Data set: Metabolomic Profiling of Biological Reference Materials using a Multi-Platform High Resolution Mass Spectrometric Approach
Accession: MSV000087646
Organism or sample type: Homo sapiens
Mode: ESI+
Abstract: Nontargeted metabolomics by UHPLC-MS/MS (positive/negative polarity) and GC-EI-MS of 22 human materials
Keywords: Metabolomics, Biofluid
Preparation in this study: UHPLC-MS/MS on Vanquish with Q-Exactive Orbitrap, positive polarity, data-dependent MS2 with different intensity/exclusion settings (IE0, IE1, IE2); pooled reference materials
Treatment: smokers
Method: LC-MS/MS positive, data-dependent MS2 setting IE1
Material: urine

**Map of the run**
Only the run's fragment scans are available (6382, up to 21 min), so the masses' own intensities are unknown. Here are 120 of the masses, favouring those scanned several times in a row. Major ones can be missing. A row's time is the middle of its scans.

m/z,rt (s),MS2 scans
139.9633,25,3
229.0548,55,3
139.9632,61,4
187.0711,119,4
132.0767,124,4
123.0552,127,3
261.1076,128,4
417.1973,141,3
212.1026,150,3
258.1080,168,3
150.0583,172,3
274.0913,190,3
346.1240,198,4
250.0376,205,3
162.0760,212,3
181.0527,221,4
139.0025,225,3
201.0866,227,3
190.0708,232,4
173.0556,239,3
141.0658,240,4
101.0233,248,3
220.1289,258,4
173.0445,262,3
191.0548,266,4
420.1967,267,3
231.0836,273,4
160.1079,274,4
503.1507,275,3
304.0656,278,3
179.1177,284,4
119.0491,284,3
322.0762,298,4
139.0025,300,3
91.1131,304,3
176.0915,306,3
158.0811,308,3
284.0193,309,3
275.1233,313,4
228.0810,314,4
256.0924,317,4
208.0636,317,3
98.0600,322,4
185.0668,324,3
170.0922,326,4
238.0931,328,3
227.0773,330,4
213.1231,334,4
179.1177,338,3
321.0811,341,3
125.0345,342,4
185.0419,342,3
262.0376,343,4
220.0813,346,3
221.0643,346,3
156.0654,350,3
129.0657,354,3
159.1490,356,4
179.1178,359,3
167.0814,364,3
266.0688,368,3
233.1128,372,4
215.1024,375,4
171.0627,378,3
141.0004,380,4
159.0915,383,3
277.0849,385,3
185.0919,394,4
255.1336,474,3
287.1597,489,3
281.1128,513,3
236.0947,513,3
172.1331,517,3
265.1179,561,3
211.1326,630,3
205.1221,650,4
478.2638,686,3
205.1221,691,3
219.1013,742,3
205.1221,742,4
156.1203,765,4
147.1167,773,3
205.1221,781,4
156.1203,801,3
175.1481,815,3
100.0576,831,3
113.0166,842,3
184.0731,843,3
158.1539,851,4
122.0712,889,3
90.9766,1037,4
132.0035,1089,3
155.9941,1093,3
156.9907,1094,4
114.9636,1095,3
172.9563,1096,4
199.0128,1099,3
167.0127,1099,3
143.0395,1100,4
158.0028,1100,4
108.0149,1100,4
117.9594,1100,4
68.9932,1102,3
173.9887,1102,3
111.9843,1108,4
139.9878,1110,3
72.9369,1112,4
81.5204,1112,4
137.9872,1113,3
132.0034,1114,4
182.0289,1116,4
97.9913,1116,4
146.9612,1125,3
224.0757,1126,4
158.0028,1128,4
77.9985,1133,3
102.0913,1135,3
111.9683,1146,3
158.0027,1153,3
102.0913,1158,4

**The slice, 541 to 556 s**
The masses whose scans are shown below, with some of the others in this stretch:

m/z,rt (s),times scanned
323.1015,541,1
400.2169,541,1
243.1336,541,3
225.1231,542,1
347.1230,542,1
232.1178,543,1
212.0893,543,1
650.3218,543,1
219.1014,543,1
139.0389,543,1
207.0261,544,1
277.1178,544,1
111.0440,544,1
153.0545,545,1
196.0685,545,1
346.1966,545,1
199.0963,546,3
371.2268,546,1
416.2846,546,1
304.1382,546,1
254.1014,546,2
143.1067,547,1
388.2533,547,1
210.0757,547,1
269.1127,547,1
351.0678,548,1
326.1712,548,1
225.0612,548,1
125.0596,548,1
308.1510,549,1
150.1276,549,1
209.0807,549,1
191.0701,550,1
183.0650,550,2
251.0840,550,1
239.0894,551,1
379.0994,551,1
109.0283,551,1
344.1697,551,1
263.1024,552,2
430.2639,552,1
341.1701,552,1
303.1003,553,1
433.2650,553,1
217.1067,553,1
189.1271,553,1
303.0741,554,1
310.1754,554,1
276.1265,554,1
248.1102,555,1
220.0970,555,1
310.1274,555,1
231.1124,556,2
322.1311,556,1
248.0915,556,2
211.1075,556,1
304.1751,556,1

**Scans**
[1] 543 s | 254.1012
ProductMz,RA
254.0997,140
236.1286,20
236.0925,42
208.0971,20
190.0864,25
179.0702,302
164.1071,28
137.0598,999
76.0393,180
C12H16NO5+; most likely C12H15NO5 as [M+H]+. No structure assigned. Confidence 0.97. Likely class: Carboxylic acids and derivatives.
Fragment ions: 254.0997 C12H16NO5+ (precursor); 236.0925 C12H14NO4+ (loss of H2O); 179.0702 C10H11O3+ (loss of C2H5NO2); 137.0598 C8H9O2+; 76.0393 C2H6NO2+
Structure candidates for C12H15NO5 [M+H]+, most likely first: 2-[3-(4-hydroxy-3-methoxyphenyl)propanoylamino]acetic acid, COc1cc(CCC(=O)NCC(=O)O)ccc1O (in silico), p=15%; none of these, p=85%

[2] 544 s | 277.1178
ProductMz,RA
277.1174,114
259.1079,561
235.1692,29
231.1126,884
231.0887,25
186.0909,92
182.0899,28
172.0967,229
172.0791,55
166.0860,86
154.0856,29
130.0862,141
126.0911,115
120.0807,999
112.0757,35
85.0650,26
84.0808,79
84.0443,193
C14H17N2O4+; most likely C14H16N2O4 as [M+H]+. No structure assigned. Confidence 0.94. Likely class: Carboxylic acids and derivatives.
Fragment ions: 277.1174 C14H17N2O4+ (precursor); 259.1079 C14H15N2O3+ (loss of H2O); 231.1126 C13H15N2O2+ (loss of CH2O2); 186.0909 C12H12NO+ (loss of C2H5NO3); 172.0967 C8H14NO3+; 166.0860 C9H12NO2+; 130.0862 C6H12NO2+; 126.0911 C7H12NO+; 120.0807 C8H10N+; 84.0808 C5H10N+; 84.0443 C4H6NO+
Structure candidates for C14H16N2O4 [M+H]+, most likely first: 3-(5-benzyl-3,6-dioxopiperazin-2-yl)propanoic acid, O=C(O)CCC1NC(=O)C(Cc2ccccc2)NC1=O, p=16%; none of these, p=84%

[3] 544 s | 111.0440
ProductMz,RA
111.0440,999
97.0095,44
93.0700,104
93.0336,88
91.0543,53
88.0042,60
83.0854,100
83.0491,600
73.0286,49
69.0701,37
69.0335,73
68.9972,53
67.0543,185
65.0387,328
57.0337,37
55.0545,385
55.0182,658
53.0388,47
Best ion formula, uncertain: C6H7O2+. Possibly formed in the source. Confidence 0.89.
Fragment ions: 111.0440 C6H7O2+ (precursor); 93.0336 C6H5O+ (loss of H2O); 83.0491 C5H7O+ (loss of CO); 73.0286 C3H5O2+ (loss of C3H2); 69.0335 C4H5O+ (loss of C2H2O); 68.9972 C3HO2+ (loss of C3H6); 67.0543 C5H7+ (loss of CO2); 65.0387 C5H5+ (loss of CH2O2); 57.0337 C3H5O+ (loss of C3H2O); 55.0545 C4H7+ (loss of C2O2); 55.0182 C3H3O+ (loss of C3H4O); 53.0388 C4H5+ (loss of C2H2O2)

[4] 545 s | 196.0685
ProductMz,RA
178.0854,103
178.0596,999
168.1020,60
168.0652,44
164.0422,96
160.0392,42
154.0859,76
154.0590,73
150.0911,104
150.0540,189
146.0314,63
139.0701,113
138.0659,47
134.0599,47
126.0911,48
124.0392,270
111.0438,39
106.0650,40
No confident formula. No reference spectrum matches.

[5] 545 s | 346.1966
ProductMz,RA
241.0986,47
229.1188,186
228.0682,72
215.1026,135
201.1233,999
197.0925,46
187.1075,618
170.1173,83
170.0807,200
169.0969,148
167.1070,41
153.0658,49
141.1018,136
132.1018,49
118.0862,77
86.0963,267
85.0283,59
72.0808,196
C15H28N3O6+; most likely C15H27N3O6 as [M+H]+. No structure assigned. Confidence 0.94.
Fragment ions: 229.1188 C10H17N2O4+; 215.1026 C9H15N2O4+; 201.1233 C9H17N2O3+; 197.0925 C9H13N2O3+; 187.1075 C8H15N2O3+; 170.1173 C9H16NO2+; 170.0807 C8H12NO3+; 169.0969 C8H13N2O2+; 167.1070 C10H15O2+; 153.0658 C7H9N2O2+; 141.1018 C7H13N2O+; 132.1018 C6H14NO2+; 118.0862 C5H12NO2+; 86.0963 C5H12N+; 85.0283 C4H5O2+; 72.0808 C4H10N+

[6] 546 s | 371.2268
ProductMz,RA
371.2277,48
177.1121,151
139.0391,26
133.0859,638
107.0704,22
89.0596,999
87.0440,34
Composition C16H35O9+; not identified further. Confidence 0.99. Likely class: Organooxygen compounds.
Fragment ions: 371.2277 C16H35O9+ (precursor); 177.1121 C8H17O4+; 133.0859 C6H13O3+; 89.0596 C4H9O2+

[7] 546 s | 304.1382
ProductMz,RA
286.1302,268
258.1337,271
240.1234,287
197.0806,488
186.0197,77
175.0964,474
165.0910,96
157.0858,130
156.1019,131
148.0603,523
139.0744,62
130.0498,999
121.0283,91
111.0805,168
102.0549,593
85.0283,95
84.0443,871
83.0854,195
C13H22NO7+; most likely C13H21NO7 as [M+H]+. No structure assigned. Confidence 0.99. Likely class: Carboxylic acids and derivatives.
Fragment ions: 258.1337 C12H20NO5+ (loss of CH2O2); 240.1234 C12H18NO4+ (loss of CH2O2 + H2O); 197.0806 C10H13O4+; 175.0964 C8H15O4+; 165.0910 C10H13O2+; 157.0858 C8H13O3+; 156.1019 C8H14NO2+; 148.0603 C5H10NO4+; 139.0744 C8H11O2+; 130.0498 C5H8NO3+; 121.0283 C7H5O2+; 111.0805 C7H11O+; 102.0549 C4H8NO2+; 85.0283 C4H5O2+; 84.0443 C4H6NO+; 83.0854 C6H11+
Structure candidates for C13H21NO7 [M+H]+, most likely first: O=C(O)CCCCCCC(=O)NC(CCC(=O)O)C(=O)O (in silico), p=18%; none of these, p=82%

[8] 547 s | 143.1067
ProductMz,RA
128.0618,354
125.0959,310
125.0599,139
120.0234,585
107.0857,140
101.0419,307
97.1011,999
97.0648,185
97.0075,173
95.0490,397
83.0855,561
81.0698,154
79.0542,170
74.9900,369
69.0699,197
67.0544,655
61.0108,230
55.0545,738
Composition C8H15O2+; not identified further. Confidence 1.00.
Fragment ions: 125.0959 C8H13O+ (loss of H2O); 107.0857 C8H11+ (loss of 2 H2O); 97.1011 C7H13+ (loss of CH2O2); 97.0648 C6H9O+ (loss of C2H6O); 95.0490 C6H7O+; 83.0855 C6H11+ (loss of C2H4O2); 81.0698 C6H9+ (loss of C2H6O2); 79.0542 C6H7+; 69.0699 C5H9+ (loss of C3H6O2); 67.0544 C5H7+ (loss of C3H8O2); 55.0545 C4H7+ (loss of C4H8O2)
Structure candidates for C8H14O2 [M+H]+, most likely first: 3-Hexenyl acetate, CCC=CCCOC(C)=O, p=25%; CCCC1CCCC(=O)O1, p=14%; gamma-Octanolactone, CCCCC1CCC(=O)O1, p=7%; Cypionic acid, O=C(O)CCC1CCCC1, p=5%; none of these, p=49%

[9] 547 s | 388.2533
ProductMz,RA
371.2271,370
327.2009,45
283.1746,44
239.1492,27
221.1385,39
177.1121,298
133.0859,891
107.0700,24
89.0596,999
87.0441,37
Best structure, with high confidence: Octaethylene glycol, OCCOCCOCCOCCOCCOCCOCCOCCO (C16H34O9, [M+NH4]+). Confidence 0.91. Likely class: Organooxygen compounds.
Fragment ions: 371.2271 C16H35O9+ (loss of NH3); 327.2009 C14H31O8+ (loss of C2H7NO); 283.1746 C12H27O7+; 177.1121 C8H17O4+; 133.0859 C6H13O3+; 89.0596 C4H9O2+
Structure candidates for C16H34O9 [M+NH4]+, most likely first: Octaethylene glycol, OCCOCCOCCOCCOCCOCCOCCOCCO, p=91%; none of these, p=9%

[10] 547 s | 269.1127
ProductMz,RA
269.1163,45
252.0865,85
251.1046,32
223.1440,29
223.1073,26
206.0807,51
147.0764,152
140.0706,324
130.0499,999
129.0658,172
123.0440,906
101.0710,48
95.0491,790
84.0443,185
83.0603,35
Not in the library, but it fragments like a known compound (CC=CC=CC(=O)NC(CCC(N)=O)C(=O)O) offset by +27.9949 = +CO. 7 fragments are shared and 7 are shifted. Likely C12H16N2O5, observed as [M+H]+. The link is tentative.
Fragment ions: 269.1163 C12H17N2O5+ (precursor); 252.0865 C12H14NO5+ (loss of NH3); 223.1073 C11H15N2O3+ (loss of CH2O2); 147.0764 C5H11N2O3+; 140.0706 C7H10NO2+; 130.0499 C5H8NO3+; 129.0658 C5H9N2O2+; 123.0440 C7H7O2+; 101.0710 C4H9N2O+; 95.0491 C6H7O+; 84.0443 C4H6NO+; 83.0603 C4H7N2+

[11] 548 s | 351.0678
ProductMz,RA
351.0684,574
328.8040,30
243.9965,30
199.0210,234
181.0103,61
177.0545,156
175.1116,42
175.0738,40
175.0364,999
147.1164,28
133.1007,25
C14H16NaO9+; most likely C14H16O9 as [M+Na]+. No structure assigned. Confidence 0.99. Likely class: Organooxygen compounds.
Fragment ions: 351.0684 C14H16NaO9+ (precursor); 199.0210 C6H8NaO6+; 181.0103 C6H6NaO5+; 177.0545 C10H9O3+; 175.0738 C9H12NaO2+; 175.0364 C8H8NaO3+
Structure candidates for C14H16O9 [M+Na]+, most likely first: O=C(O)Cc1cccc(OC2OC(C(=O)O)C(O)C(O)C2O)c1, p=5%; CC(=O)c1ccc(OC2OC(C(=O)O)C(O)C(O)C2O)cc1O, p=5%; O=C(O)Cc1ccc(OC2OC(C(=O)O)C(O)C(O)C2O)cc1, p=4%; none of these, p=86%

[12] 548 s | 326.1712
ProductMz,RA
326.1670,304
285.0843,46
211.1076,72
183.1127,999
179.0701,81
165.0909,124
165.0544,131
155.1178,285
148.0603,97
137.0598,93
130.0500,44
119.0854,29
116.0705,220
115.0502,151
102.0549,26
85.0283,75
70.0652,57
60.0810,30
Best ion formula, uncertain: C15H24N3O5+. Confidence 0.51.
Fragment ions: 211.1076 C10H15N2O3+; 183.1127 C9H15N2O2+; 179.0701 C10H11O3+; 165.0909 C10H13O2+; 165.0544 C9H9O3+; 155.1178 C8H15N2O+; 148.0603 C5H10NO4+; 137.0598 C8H9O2+; 130.0500 C5H8NO3+; 116.0705 C5H10NO2+; 115.0502 C4H7N2O2+; 85.0283 C4H5O2+; 70.0652 C4H8N+

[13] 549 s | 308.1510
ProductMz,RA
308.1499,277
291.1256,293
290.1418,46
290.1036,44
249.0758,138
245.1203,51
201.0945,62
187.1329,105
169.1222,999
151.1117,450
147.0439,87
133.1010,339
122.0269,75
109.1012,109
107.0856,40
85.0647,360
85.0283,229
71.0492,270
Composition C13H26NO5S+; not identified further. Confidence 0.98. Likely class: Carboxylic acids and derivatives.
Fragment ions: 308.1499 C13H26NO5S+ (precursor); 291.1256 C13H23O5S+ (loss of NH3); 290.1418 C13H24NO4S+ (loss of H2O); 245.1203 C12H21O3S+ (loss of CH5NO2); 201.0945 C10H17O2S+; 187.1329 C10H19O3+; 169.1222 C10H17O2+; 151.1117 C10H15O+; 147.0439 C9H7O2+; 133.1010 C10H13+; 122.0269 C3H8NO2S+; 109.1012 C8H13+; 107.0856 C8H11+; 85.0647 C5H9O+; 85.0283 C4H5O2+; 71.0492 C4H7O+

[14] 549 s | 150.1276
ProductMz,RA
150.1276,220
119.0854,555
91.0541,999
Composition C10H16N+; not identified further. Confidence 1.00. Likely class: Benzene and substituted derivatives.
Fragment ions: 150.1276 C10H16N+ (precursor); 119.0854 C9H11+ (loss of CH5N); 91.0541 C7H7+ (loss of C3H9N)

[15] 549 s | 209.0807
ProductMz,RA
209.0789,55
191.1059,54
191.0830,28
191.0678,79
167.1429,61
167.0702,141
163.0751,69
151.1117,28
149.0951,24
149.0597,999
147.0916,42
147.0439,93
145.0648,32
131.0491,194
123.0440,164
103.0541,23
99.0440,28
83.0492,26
Composition C11H13O4+; not identified further. Possibly formed in the source. Confidence 1.00.
Fragment ions: 209.0789 C11H13O4+ (precursor); 167.0702 C9H11O3+ (loss of C2H2O); 163.0751 C10H11O2+ (loss of CH2O2); 149.0597 C9H9O2+ (loss of C2H4O2); 147.0439 C9H7O2+ (loss of C2H6O2); 131.0491 C9H7O+ (loss of C2H6O3); 123.0440 C7H7O2+ (loss of C4H6O2)

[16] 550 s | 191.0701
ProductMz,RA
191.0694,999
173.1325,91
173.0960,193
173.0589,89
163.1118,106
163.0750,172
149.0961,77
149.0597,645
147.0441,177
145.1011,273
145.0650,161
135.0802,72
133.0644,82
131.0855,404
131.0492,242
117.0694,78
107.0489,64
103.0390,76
Composition C11H11O3+; not identified further. Confidence 1.00.
Fragment ions: 191.0694 C11H11O3+ (precursor); 173.0589 C11H9O2+ (loss of H2O); 163.0750 C10H11O2+ (loss of CO); 149.0597 C9H9O2+ (loss of C2H2O); 147.0441 C9H7O2+ (loss of C2H4O); 145.0650 C10H9O+ (loss of CH2O2); 135.0802 C9H11O+ (loss of C2O2); 133.0644 C9H9O+ (loss of C2H2O2); 131.0492 C9H7O+ (loss of C2H4O2); 117.0694 C9H9+ (loss of C2H2O3); 107.0489 C7H7O+ (loss of C4H4O2); 103.0390 C4H7O3+ (loss of C7H4)
Structure candidates for C11H12O4 [M+H-H2O]+, most likely first: 5-(3,4-Dihydroxybenzyl)-4,5-dihydrofuran-2(3H)-one, O=C1CCC(Cc2ccc(O)c(O)c2)O1, p=11%; 3-phenylpentanedioic acid, O=C(O)CC(CC(=O)O)c1ccccc1, p=5%; none of these, p=84%

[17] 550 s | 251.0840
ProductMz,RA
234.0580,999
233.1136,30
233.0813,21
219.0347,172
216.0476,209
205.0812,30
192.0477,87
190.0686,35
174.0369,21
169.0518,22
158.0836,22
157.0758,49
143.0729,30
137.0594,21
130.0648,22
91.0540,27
C12H15N2O2S+; most likely C12H14N2O2S as [M+H]+. No structure assigned. Confidence 0.97.
Fragment ions: 234.0580 C12H12NO2S+ (loss of NH3); 219.0347 C11H9NO2S+•; 216.0476 C12H10NOS+ (loss of H2O + NH3); 192.0477 C10H10NOS+ (loss of C2H5NO); 157.0758 C10H9N2+ (loss of C2H6O2S)
Structure candidates for C12H14N2O2S [M+H]+, most likely first: CSc1[nH]c2ccccc2c1CC(N)C(=O)O (in silico), p=18%; none of these, p=82%

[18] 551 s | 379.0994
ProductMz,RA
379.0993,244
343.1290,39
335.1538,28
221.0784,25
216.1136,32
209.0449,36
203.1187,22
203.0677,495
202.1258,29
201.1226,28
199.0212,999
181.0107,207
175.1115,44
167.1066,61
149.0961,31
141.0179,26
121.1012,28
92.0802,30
C16H20NaO9+; most likely C16H20O9 as [M+Na]+. No structure assigned. Confidence 0.97. Likely class: Organooxygen compounds.
Fragment ions: 379.0993 C16H20NaO9+ (precursor); 203.0677 C10H12NaO3+; 199.0212 C6H8NaO6+; 181.0107 C6H6NaO5+; 175.1115 C12H15O+; 167.1066 C10H15O2+

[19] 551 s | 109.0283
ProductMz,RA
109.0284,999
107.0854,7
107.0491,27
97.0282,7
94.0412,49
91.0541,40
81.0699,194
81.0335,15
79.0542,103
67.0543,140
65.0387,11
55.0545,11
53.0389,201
Best ion formula, uncertain: C6H5O2+.

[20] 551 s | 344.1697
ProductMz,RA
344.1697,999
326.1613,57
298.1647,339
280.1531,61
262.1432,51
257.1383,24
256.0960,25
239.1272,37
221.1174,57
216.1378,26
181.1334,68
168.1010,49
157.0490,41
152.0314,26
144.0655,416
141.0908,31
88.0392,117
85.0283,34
C16H26NO7+; most likely C16H25NO7 as [M+H]+. No structure assigned. Confidence 0.88. Likely class: Carboxylic acids and derivatives.
Fragment ions: 344.1697 C16H26NO7+ (precursor); 298.1647 C15H24NO5+ (loss of CH2O2); 262.1432 C15H20NO3+; 257.1383 C13H21O5+ (loss of C3H5NO2); 256.0960 C15H14NO3+; 239.1272 C13H19O4+; 221.1174 C13H17O3+; 216.1378 C14H18NO+; 168.1010 C9H14NO2+; 157.0490 C7H9O4+; 144.0655 C6H10NO3+; 141.0908 C8H13O2+; 88.0392 C3H6NO2+; 85.0283 C4H5O2+

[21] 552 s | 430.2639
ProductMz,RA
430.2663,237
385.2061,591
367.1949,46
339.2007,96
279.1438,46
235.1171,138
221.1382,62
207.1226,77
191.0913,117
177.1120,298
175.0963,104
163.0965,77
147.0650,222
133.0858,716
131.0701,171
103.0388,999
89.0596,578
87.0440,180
C18H40NO10+; most likely C18H36O10 as [M+NH4]+. No structure assigned. Confidence 0.94.
Fragment ions: 430.2663 C18H40NO10+ (precursor); 385.2061 C16H33O10+ (loss of C2H7N); 367.1949 C16H31O9+; 339.2007 C15H31O8+ (loss of C3H9NO2); 235.1171 C10H19O6+; 221.1382 C10H21O5+; 207.1226 C9H19O5+; 191.0913 C8H15O5+; 177.1120 C8H17O4+; 175.0963 C8H15O4+; 163.0965 C7H15O4+; 147.0650 C6H11O4+; 133.0858 C6H13O3+; 131.0701 C6H11O3+; 103.0388 C4H7O3+; 89.0596 C4H9O2+; 87.0440 C4H7O2+
Structure candidates for C18H36O10 [M+NH4]+, most likely first: CCOC(=O)COCCOCCOCCOCCOCCOCCOCCO, p=35%; COC(=O)CCOCCOCCOCCOCCOCCOCCOCCO, p=13%; none of these, p=52%

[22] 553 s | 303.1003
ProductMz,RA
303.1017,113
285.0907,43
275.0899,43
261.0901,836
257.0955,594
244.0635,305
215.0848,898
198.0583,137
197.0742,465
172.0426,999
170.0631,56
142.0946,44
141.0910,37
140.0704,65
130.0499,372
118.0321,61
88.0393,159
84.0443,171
C12H19N2O5S+; most likely C12H18N2O5S as [M+H]+. No structure assigned. Confidence 0.85. Likely class: Carboxylic acids and derivatives.
Fragment ions: 303.1017 C12H19N2O5S+ (precursor); 285.0907 C12H17N2O4S+ (loss of H2O); 261.0901 C10H17N2O4S+ (loss of C2H2O); 257.0955 C11H17N2O3S+ (loss of CH2O2); 244.0635 C10H14NO4S+ (loss of C2H5NO); 215.0848 C9H15N2O2S+ (loss of C3H4O3); 198.0583 C9H12NO2S+; 197.0742 C9H13N2OS+; 172.0426 C7H10NO2S+; 170.0631 C8H12NOS+; 140.0704 C7H10NO2+; 130.0499 C5H8NO3+; 118.0321 C4H8NOS+; 88.0393 C3H6NO2+; 84.0443 C4H6NO+

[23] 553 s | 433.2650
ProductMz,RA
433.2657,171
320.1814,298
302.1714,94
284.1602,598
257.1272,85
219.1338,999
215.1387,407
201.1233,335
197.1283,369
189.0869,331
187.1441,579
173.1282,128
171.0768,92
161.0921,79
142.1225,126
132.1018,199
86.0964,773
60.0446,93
C19H37N4O7+; most likely C19H36N4O7 as [M+H]+. No structure assigned. Confidence 0.98. Likely class: Polypeptides.
Fragment ions: 433.2657 C19H37N4O7+ (precursor); 320.1814 C13H26N3O6+; 302.1714 C13H24N3O5+; 284.1602 C13H22N3O4+; 219.1338 C9H19N2O4+; 215.1387 C10H19N2O3+; 201.1233 C9H17N2O3+; 197.1283 C10H17N2O2+; 189.0869 C7H13N2O4+; 187.1441 C9H19N2O2+; 173.1282 C8H17N2O2+; 171.0768 C7H11N2O3+; 161.0921 C6H13N2O3+; 142.1225 C8H16NO+; 132.1018 C6H14NO2+; 86.0964 C5H12N+; 60.0446 C2H6NO+

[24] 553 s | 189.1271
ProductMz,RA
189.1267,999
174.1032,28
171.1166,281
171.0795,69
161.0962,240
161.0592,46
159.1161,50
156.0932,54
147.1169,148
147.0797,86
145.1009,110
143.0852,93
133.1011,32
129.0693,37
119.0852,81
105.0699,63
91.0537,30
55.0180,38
Composition C13H17O+; not identified further. Confidence 1.00.
Fragment ions: 189.1267 C13H17O+ (precursor); 174.1032 C12H14O+•; 171.1166 C13H15+ (loss of H2O); 161.0962 C11H13O+ (loss of C2H4); 159.1161 C12H15+ (loss of CH2O); 156.0932 C12H12+•; 147.1169 C11H15+ (loss of C2H2O); 147.0797 C10H11O+ (loss of C3H6); 145.1009 C11H13+ (loss of C2H4O); 143.0852 C11H11+ (loss of C2H6O); 133.1011 C10H13+ (loss of C3H4O); 129.0693 C10H9+ (loss of C3H8O); 119.0852 C9H11+ (loss of C4H6O); 105.0699 C8H9+ (loss of C5H8O); 91.0537 C7H7+ (loss of C6H10O); 55.0180 C3H3O+

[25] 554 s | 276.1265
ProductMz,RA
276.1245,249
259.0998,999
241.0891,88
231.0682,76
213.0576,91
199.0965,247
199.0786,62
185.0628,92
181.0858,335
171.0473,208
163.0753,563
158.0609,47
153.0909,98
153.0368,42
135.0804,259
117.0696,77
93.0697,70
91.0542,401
Composition C12H22NO4S+; not identified further. Confidence 0.99.
Fragment ions: 276.1245 C12H22NO4S+ (precursor); 259.0998 C12H19O4S+ (loss of NH3); 241.0891 C12H17O3S+ (loss of H2O + NH3); 231.0682 C10H15O4S+ (loss of C2H7N); 213.0576 C10H13O3S+; 199.0965 C10H15O4+ (loss of C2H7NS); 199.0786 C10H15O2S+ (loss of C2H7NO2); 185.0628 C9H13O2S+ (loss of C3H9NO2); 181.0858 C10H13O3+; 171.0473 C8H11O2S+; 163.0753 C10H11O2+; 158.0609 C10H8NO+; 153.0909 C9H13O2+; 135.0804 C9H11O+; 117.0696 C9H9+; 93.0697 C7H9+; 91.0542 C7H7+

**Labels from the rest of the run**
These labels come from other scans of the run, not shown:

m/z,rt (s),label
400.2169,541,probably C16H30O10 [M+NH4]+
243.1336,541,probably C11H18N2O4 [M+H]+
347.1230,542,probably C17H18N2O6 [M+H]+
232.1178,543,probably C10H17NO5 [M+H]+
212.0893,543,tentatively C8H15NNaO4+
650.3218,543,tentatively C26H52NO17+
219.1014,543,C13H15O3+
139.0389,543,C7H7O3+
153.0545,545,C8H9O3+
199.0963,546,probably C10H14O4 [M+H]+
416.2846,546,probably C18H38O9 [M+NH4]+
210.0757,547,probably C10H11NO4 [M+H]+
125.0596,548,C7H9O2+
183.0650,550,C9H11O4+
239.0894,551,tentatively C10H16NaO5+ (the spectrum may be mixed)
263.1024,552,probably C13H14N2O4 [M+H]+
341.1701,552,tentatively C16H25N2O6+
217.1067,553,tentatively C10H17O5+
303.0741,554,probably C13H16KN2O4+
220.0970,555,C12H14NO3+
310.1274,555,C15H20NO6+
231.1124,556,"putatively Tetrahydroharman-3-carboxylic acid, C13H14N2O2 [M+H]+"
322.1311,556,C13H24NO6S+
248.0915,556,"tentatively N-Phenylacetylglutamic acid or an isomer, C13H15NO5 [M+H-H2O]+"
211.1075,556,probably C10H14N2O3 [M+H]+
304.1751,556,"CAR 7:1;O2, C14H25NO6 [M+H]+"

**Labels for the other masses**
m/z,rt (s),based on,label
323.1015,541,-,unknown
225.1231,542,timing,probably [M+H-H2O]+ of the molecule that gives 243.1336 (C11H18N2O4)
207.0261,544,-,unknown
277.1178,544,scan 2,probably C14H16N2O4 [M+H]+
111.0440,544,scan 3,tentatively C6H7O2+
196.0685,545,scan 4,unknown
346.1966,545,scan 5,probably C15H27N3O6 [M+H]+
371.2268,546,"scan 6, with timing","probably [M+H]+ of the molecule that gives 388.2533 (Octaethylene glycol), usually a lab contaminant"
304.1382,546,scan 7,probably C13H21NO7 [M+H]+
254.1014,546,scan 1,probably C12H15NO5 [M+H]+
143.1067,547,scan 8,C8H15O2+
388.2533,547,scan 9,"Octaethylene glycol, C16H34O9 [M+NH4]+, usually a lab contaminant"
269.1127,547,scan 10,probably C12H16N2O5 [M+H]+
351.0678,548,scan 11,probably C14H16O9 [M+Na]+
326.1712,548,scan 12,tentatively C15H24N3O5+
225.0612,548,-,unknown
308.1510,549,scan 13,C13H26NO5S+
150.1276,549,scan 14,C10H16N+
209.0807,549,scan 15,C11H13O4+
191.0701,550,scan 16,C11H11O3+
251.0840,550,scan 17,probably C12H14N2O2S [M+H]+
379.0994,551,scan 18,probably C16H20O9 [M+Na]+
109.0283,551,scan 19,tentatively C6H5O2+
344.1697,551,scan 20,probably C16H25NO7 [M+H]+
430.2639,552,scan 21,probably C18H36O10 [M+NH4]+
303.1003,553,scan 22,probably C12H18N2O5S [M+H]+
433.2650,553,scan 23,probably C19H36N4O7 [M+H]+
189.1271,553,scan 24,C13H17O+
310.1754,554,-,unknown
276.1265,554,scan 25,C12H22NO4S+
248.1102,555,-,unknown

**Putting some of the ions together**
- At 541 s, 2 masses probably come from one molecule, C11H18N2O4: 243.1336 [M+H]+ and 225.1231 [M+H-H2O]+.
- At 547 s, 2 masses probably come from one molecule, Octaethylene glycol (C16H34O9), usually a lab contaminant: 388.2533 [M+NH4]+ and 371.2268 [M+H]+.